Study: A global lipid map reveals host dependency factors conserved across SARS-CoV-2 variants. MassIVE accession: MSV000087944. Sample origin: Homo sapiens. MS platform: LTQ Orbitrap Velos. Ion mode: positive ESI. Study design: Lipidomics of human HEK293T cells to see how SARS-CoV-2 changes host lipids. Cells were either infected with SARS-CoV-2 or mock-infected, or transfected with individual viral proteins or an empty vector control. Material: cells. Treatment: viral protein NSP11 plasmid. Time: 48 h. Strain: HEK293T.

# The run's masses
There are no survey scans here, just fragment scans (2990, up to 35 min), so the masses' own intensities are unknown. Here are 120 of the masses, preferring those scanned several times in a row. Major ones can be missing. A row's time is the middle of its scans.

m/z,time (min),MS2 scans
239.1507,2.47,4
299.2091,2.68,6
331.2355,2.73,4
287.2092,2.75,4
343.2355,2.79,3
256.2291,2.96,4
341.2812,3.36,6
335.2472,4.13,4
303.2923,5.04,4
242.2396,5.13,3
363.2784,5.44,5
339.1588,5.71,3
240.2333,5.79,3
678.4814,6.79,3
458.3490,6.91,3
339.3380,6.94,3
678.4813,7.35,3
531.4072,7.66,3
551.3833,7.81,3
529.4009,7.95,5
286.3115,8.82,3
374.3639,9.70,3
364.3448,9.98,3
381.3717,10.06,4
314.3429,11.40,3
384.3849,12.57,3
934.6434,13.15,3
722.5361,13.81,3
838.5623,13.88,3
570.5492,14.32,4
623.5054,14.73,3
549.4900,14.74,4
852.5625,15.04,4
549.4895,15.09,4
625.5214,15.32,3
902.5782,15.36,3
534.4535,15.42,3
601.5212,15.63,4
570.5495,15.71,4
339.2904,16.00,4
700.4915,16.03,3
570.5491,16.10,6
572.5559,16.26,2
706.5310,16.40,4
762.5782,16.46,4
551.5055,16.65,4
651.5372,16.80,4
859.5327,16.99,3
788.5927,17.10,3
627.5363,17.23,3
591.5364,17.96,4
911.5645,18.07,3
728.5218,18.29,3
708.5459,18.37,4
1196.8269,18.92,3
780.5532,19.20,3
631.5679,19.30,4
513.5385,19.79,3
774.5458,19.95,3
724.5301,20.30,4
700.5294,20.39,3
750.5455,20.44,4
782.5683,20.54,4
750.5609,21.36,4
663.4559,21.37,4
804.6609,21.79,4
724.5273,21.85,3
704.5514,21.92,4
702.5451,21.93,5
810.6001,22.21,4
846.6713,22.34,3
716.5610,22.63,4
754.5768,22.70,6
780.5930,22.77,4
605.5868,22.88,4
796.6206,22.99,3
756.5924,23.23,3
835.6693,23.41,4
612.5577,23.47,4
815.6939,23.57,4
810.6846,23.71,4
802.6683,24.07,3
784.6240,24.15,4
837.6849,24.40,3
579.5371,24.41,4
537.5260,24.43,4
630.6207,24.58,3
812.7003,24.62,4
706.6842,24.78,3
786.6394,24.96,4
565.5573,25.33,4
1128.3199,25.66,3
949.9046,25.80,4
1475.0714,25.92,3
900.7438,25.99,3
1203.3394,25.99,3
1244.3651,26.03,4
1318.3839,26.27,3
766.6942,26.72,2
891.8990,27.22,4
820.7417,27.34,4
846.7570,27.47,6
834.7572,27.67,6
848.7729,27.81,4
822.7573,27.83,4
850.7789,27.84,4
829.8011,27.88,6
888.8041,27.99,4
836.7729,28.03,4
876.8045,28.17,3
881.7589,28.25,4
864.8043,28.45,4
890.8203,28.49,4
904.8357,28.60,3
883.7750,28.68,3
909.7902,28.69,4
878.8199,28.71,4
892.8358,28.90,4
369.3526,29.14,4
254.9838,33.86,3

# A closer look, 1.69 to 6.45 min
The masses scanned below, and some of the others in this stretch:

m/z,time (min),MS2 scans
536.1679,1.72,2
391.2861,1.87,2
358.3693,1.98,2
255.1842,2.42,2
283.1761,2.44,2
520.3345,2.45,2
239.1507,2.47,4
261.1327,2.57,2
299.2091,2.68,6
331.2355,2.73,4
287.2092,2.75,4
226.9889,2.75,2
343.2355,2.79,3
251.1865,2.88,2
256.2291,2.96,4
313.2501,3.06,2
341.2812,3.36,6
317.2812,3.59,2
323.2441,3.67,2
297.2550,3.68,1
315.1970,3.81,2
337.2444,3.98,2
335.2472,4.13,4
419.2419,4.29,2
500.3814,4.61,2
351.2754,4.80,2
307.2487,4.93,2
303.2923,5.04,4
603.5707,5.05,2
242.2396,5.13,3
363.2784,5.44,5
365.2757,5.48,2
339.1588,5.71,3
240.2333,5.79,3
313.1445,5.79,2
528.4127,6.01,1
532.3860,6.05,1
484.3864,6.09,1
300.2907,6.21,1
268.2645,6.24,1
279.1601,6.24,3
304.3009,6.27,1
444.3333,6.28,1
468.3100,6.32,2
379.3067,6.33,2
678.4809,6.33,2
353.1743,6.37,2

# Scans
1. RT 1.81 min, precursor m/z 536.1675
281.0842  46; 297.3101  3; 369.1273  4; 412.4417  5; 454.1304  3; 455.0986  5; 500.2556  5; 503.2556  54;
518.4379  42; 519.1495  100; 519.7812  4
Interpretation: Likely siloxane background ion. A better scan would help confirm this. (p = 0.93)

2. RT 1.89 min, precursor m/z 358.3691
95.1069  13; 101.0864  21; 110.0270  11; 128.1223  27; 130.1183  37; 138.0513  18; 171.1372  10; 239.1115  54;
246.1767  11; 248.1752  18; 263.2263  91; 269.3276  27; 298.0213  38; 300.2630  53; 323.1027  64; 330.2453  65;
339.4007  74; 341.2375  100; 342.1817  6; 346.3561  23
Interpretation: Ion formula probably C22H48NO2+. Some main peaks are unassigned, so the spectrum may be mixed.

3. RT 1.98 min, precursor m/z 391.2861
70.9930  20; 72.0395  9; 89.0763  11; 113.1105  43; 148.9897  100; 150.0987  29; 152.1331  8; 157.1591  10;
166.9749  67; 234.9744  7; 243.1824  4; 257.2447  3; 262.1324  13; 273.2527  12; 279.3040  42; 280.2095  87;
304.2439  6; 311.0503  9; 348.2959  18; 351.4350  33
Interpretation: Ion formula probably C24H39O4+. A better scan would help confirm this. Some main peaks are unassigned, so the spectrum may be mixed.

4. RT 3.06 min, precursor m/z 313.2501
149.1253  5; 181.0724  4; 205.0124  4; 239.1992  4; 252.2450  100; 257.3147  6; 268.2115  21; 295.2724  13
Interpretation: Ranked ion formulas (unconfirmed): C17H33N2O3+, score 0.11.

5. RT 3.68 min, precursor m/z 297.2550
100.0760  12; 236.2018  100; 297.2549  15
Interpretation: Low-mass fragments fit 100.0760 C5H10NO+. Ranked ion formulas (unconfirmed): C17H33N2O2+, score 0.46.

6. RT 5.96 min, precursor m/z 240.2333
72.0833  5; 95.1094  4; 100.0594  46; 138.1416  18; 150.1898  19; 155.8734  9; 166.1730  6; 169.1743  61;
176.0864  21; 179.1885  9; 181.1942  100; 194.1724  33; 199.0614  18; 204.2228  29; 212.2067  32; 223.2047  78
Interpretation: Ion formula probably C15H30NO+. A better scan would help confirm this. Some main peaks are unassigned, so the spectrum may be mixed.

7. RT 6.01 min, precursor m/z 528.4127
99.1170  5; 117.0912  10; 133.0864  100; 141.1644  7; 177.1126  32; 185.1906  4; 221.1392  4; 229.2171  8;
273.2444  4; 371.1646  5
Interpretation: Tentatively CCCCCCCCCCOCCOCCOCCOCCOCCOCCOCCOCCO or a related isomer (C26H54O9, [M+NH4]+). (p = 0.53). Class: Organooxygen compounds.
Annotated peaks:
m/z 99.1170 C7H15+
m/z 117.0912 C6H13O2+
m/z 133.0864 C6H13O3+
m/z 141.1644 C10H21+
m/z 177.1126 C8H17O4+
m/z 229.2171 C14H29O2+

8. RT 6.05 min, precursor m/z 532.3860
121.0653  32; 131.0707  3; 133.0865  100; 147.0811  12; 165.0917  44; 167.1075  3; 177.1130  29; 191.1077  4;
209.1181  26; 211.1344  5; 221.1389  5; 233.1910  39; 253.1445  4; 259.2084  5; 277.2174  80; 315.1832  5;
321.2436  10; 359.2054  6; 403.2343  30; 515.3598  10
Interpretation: Likely CC(C)(C)CC(C)(C)c1ccc(OCCOCCOCCOCCOCCOCCOCCO)cc1 (C28H50O8, [M+NH4]+). (p = 0.74).
Annotated peaks:
m/z 121.0653 C8H9O+
m/z 147.0811 C10H11O+
m/z 165.0917 C10H13O2+
m/z 191.1077 C12H15O2+
m/z 209.1181 C12H17O3+
m/z 211.1344 C12H19O3+
m/z 233.1910 C16H25O+ (*CCOc1ccc(C(C)(C)CC(C)(C)C)cc1)
m/z 277.2174 C18H29O2+ (*CCOCCOc1ccc(C(C)(C)CC(C)(C)C)cc1)
m/z 403.2343 C20H35O8+ (*c1ccc(OCCOCCOCCOCCOCCOCCOCCO)cc1)
m/z 515.3598 C28H51O8+
Structure candidates for C28H50O8 [M+NH4]+, most likely first:
CC(C)(C)CC(C)(C)c1ccc(OCCOCCOCCOCCOCCOCCOCCO)cc1 0.74
something else 0.26

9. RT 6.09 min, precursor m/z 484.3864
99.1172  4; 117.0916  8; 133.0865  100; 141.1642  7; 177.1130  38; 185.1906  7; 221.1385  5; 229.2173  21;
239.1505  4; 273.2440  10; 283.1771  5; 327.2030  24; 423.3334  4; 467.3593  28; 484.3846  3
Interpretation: Tentatively CCCCCCCCCCOCCOCCOCCOCCOCCOCCOCCO or a related isomer (C24H50O8, [M+NH4]+). (p = 0.56).
Annotated peaks:
m/z 99.1172 C7H15+
m/z 117.0916 C6H13O2+
m/z 133.0865 C6H13O3+
m/z 141.1642 C10H21+
m/z 177.1130 C8H17O4+
m/z 185.1906 C12H25O+
m/z 221.1385 C10H21O5+
m/z 229.2173 C14H29O2+
m/z 239.1505 C10H23O6+
m/z 283.1771 C12H27O7+
m/z 327.2030 C14H31O8+
m/z 467.3593 C24H51O8+
m/z 484.3846 C24H54NO8+ precursor

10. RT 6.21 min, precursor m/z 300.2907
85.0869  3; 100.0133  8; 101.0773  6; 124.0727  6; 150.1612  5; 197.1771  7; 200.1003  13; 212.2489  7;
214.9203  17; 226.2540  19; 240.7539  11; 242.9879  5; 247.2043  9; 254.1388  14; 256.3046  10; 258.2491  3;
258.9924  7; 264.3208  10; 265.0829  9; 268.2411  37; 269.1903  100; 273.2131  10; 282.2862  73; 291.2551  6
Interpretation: Likely formula C18H37NO2 ([M+H]+, ion C18H38NO2+). Some main peaks are unassigned, so the spectrum may be mixed.

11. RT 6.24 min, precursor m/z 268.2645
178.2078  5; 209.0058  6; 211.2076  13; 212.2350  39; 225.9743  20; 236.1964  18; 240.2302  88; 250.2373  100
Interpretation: Ion formula probably C17H34NO+. A better scan would help confirm this. Some main peaks are unassigned, so the spectrum may be mixed.

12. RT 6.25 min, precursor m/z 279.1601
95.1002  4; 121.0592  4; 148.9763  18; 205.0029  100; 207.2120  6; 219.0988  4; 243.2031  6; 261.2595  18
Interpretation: Composition C16H23O4+; not identified further. A better scan would help confirm this. Some main peaks are unassigned, so the spectrum may be mixed.

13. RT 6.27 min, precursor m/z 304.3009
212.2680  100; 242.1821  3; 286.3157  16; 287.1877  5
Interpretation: Ion formula probably C21H38N+. Some main peaks are unassigned, so the spectrum may be mixed.

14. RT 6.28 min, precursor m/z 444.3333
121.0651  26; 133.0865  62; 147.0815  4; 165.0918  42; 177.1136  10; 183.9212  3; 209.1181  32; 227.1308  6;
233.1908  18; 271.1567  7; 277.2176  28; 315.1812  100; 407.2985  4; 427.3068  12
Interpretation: Likely CC(C)(C)CC(C)(C)c1ccc(OCCOCCOCCOCCOCCO)cc1 (C24H42O6, [M+NH4]+). (p = 0.71).
Annotated peaks:
m/z 121.0651 C8H9O+
m/z 147.0815 C10H11O+
m/z 165.0918 C10H13O2+
m/z 209.1181 C12H17O3+
m/z 233.1908 C16H25O+ (*CCOc1ccc(C(C)(C)CC(C)(C)C)cc1)
m/z 315.1812 C16H27O6+ (*c1ccc(OCCOCCOCCOCCOCCO)cc1)
m/z 427.3068 C24H43O6+
Structure candidates for C24H42O6 [M+NH4]+, most likely first:
CC(C)(C)CC(C)(C)c1ccc(OCCOCCOCCOCCOCCO)cc1 0.71
CCCCCC(C)(C)c1ccc(OCCOCCOCCOCCOCCO)cc1 0.04
something else 0.25

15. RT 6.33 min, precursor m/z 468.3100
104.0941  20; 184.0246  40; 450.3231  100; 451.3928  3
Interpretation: Ion formula probably C22H47NO7P+. Some main peaks are unassigned, so the spectrum may be mixed.

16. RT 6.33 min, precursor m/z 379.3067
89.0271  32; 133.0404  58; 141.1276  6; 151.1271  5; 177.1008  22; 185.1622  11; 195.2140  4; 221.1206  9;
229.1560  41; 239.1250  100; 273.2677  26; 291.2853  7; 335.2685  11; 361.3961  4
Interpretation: Composition C20H43O6+; not identified further. A better scan would help confirm this. Some main peaks are unassigned, so the spectrum may be mixed.

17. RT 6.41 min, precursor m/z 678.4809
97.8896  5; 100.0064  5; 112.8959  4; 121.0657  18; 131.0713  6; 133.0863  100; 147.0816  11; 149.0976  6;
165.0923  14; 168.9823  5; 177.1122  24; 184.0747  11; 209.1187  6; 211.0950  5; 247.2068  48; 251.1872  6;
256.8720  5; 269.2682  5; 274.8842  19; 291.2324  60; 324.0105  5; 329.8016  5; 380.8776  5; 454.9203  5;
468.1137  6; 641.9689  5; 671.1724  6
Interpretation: Tentatively CCCCCCCCCc1ccc(OCCOCCOCCOCCOCCOCCOCCOCCOCCOCCO)cc1 or a related isomer (C35H64O11, [M+NH4]+). (p = 0.52).
Annotated peaks:
m/z 121.0657 C8H9O+
m/z 131.0713 C6H11O3+
m/z 133.0863 C6H13O3+
m/z 147.0816 C10H11O+
m/z 149.0976 C10H13O+
m/z 165.0923 C10H13O2+
m/z 177.1122 C8H17O4+
m/z 209.1187 C12H17O3+
m/z 247.2068 C17H27O+
m/z 291.2324 C19H31O2+
Structure candidates for C35H64O11 [M+NH4]+, most likely first:
CCCCCCCCCc1ccc(OCCOCCOCCOCCOCCOCCOCCOCCOCCOCCO)cc1 0.34
CC(C)CC(C)CC(C)c1ccc(OCCOCCOCCOCCOCCOCCOCCOCCOCCOCCO)cc1 0.06
CCC(C)CCC(CC)c1ccc(OCCOCCOCCOCCOCCOCCOCCOCCOCCOCCO)cc1 0.06
CCCCCCC(C)(C)c1ccc(OCCOCCOCCOCCOCCOCCOCCOCCOCCOCCO)cc1 0.04
CC(C)CCCCCCc1ccc(OCCOCCOCCOCCOCCOCCOCCOCCOCCOCCO)cc1 0.03
something else 0.47

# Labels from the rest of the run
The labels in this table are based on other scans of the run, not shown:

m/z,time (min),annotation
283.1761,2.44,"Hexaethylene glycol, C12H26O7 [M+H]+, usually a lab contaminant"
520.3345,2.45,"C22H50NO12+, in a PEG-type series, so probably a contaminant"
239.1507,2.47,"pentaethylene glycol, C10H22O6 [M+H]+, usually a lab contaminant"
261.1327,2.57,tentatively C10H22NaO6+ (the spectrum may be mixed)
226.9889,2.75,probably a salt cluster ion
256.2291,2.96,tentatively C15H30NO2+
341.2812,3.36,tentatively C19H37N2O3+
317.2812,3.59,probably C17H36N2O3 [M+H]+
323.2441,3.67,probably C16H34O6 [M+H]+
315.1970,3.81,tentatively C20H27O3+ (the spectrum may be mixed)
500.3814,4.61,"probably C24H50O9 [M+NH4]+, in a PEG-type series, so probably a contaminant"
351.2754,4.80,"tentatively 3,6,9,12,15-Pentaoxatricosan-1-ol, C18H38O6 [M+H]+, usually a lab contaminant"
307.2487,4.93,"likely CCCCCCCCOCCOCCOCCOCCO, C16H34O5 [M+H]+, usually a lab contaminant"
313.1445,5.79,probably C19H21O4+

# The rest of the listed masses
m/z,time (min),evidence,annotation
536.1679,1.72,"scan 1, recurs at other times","probably a siloxane background ion (perhaps background, or a peak's tail)"
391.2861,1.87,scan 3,tentatively C24H39O4+ (the spectrum may be mixed)
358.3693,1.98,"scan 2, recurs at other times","tentatively C22H48NO2+ (the spectrum may be mixed) (perhaps background, or a peak's tail)"
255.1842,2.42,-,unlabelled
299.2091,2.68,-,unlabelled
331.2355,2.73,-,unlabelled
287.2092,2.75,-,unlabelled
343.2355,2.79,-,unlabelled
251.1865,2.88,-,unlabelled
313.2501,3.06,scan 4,unlabelled
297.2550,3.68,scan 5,unlabelled
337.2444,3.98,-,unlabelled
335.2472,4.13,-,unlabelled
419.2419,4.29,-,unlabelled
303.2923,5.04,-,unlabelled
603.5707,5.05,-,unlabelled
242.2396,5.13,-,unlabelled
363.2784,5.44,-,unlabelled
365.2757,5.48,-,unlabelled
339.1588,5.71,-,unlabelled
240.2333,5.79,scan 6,tentatively C15H30NO+ (the spectrum may be mixed)
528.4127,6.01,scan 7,"tentatively CCCCCCCCCCOCCOCCOCCOCCOCCOCCOCCOCCO or an isomer, C26H54O9 [M+NH4]+, usually a lab contaminant"
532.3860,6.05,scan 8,"likely CC(C)(C)CC(C)(C)c1ccc(OCCOCCOCCOCCOCCOCCOCCO)cc1, C28H50O8 [M+NH4]+, usually a lab contaminant"
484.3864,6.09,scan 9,"tentatively CCCCCCCCCCOCCOCCOCCOCCOCCOCCOCCO or an isomer, C24H50O8 [M+NH4]+, usually a lab contaminant"
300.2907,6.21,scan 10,probably C18H37NO2 [M+H]+ (the spectrum may be mixed)
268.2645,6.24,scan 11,tentatively C17H34NO+ (the spectrum may be mixed)
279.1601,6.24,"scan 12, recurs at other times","probably C16H23O4+ (the spectrum may be mixed) (perhaps background, or a peak's tail)"
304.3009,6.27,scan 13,tentatively C21H38N+ (the spectrum may be mixed)
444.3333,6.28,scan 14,"likely CC(C)(C)CC(C)(C)c1ccc(OCCOCCOCCOCCOCCO)cc1, C24H42O6 [M+NH4]+, usually a lab contaminant"
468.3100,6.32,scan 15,tentatively C22H47NO7P+ (the spectrum may be mixed)
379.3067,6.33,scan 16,probably C20H43O6+ (the spectrum may be mixed)
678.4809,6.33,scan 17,"tentatively CCCCCCCCCc1ccc(OCCOCCOCCOCCOCCOCCOCCOCCOCCOCCO)cc1 or an isomer, C35H64O11 [M+NH4]+, usually a lab contaminant"
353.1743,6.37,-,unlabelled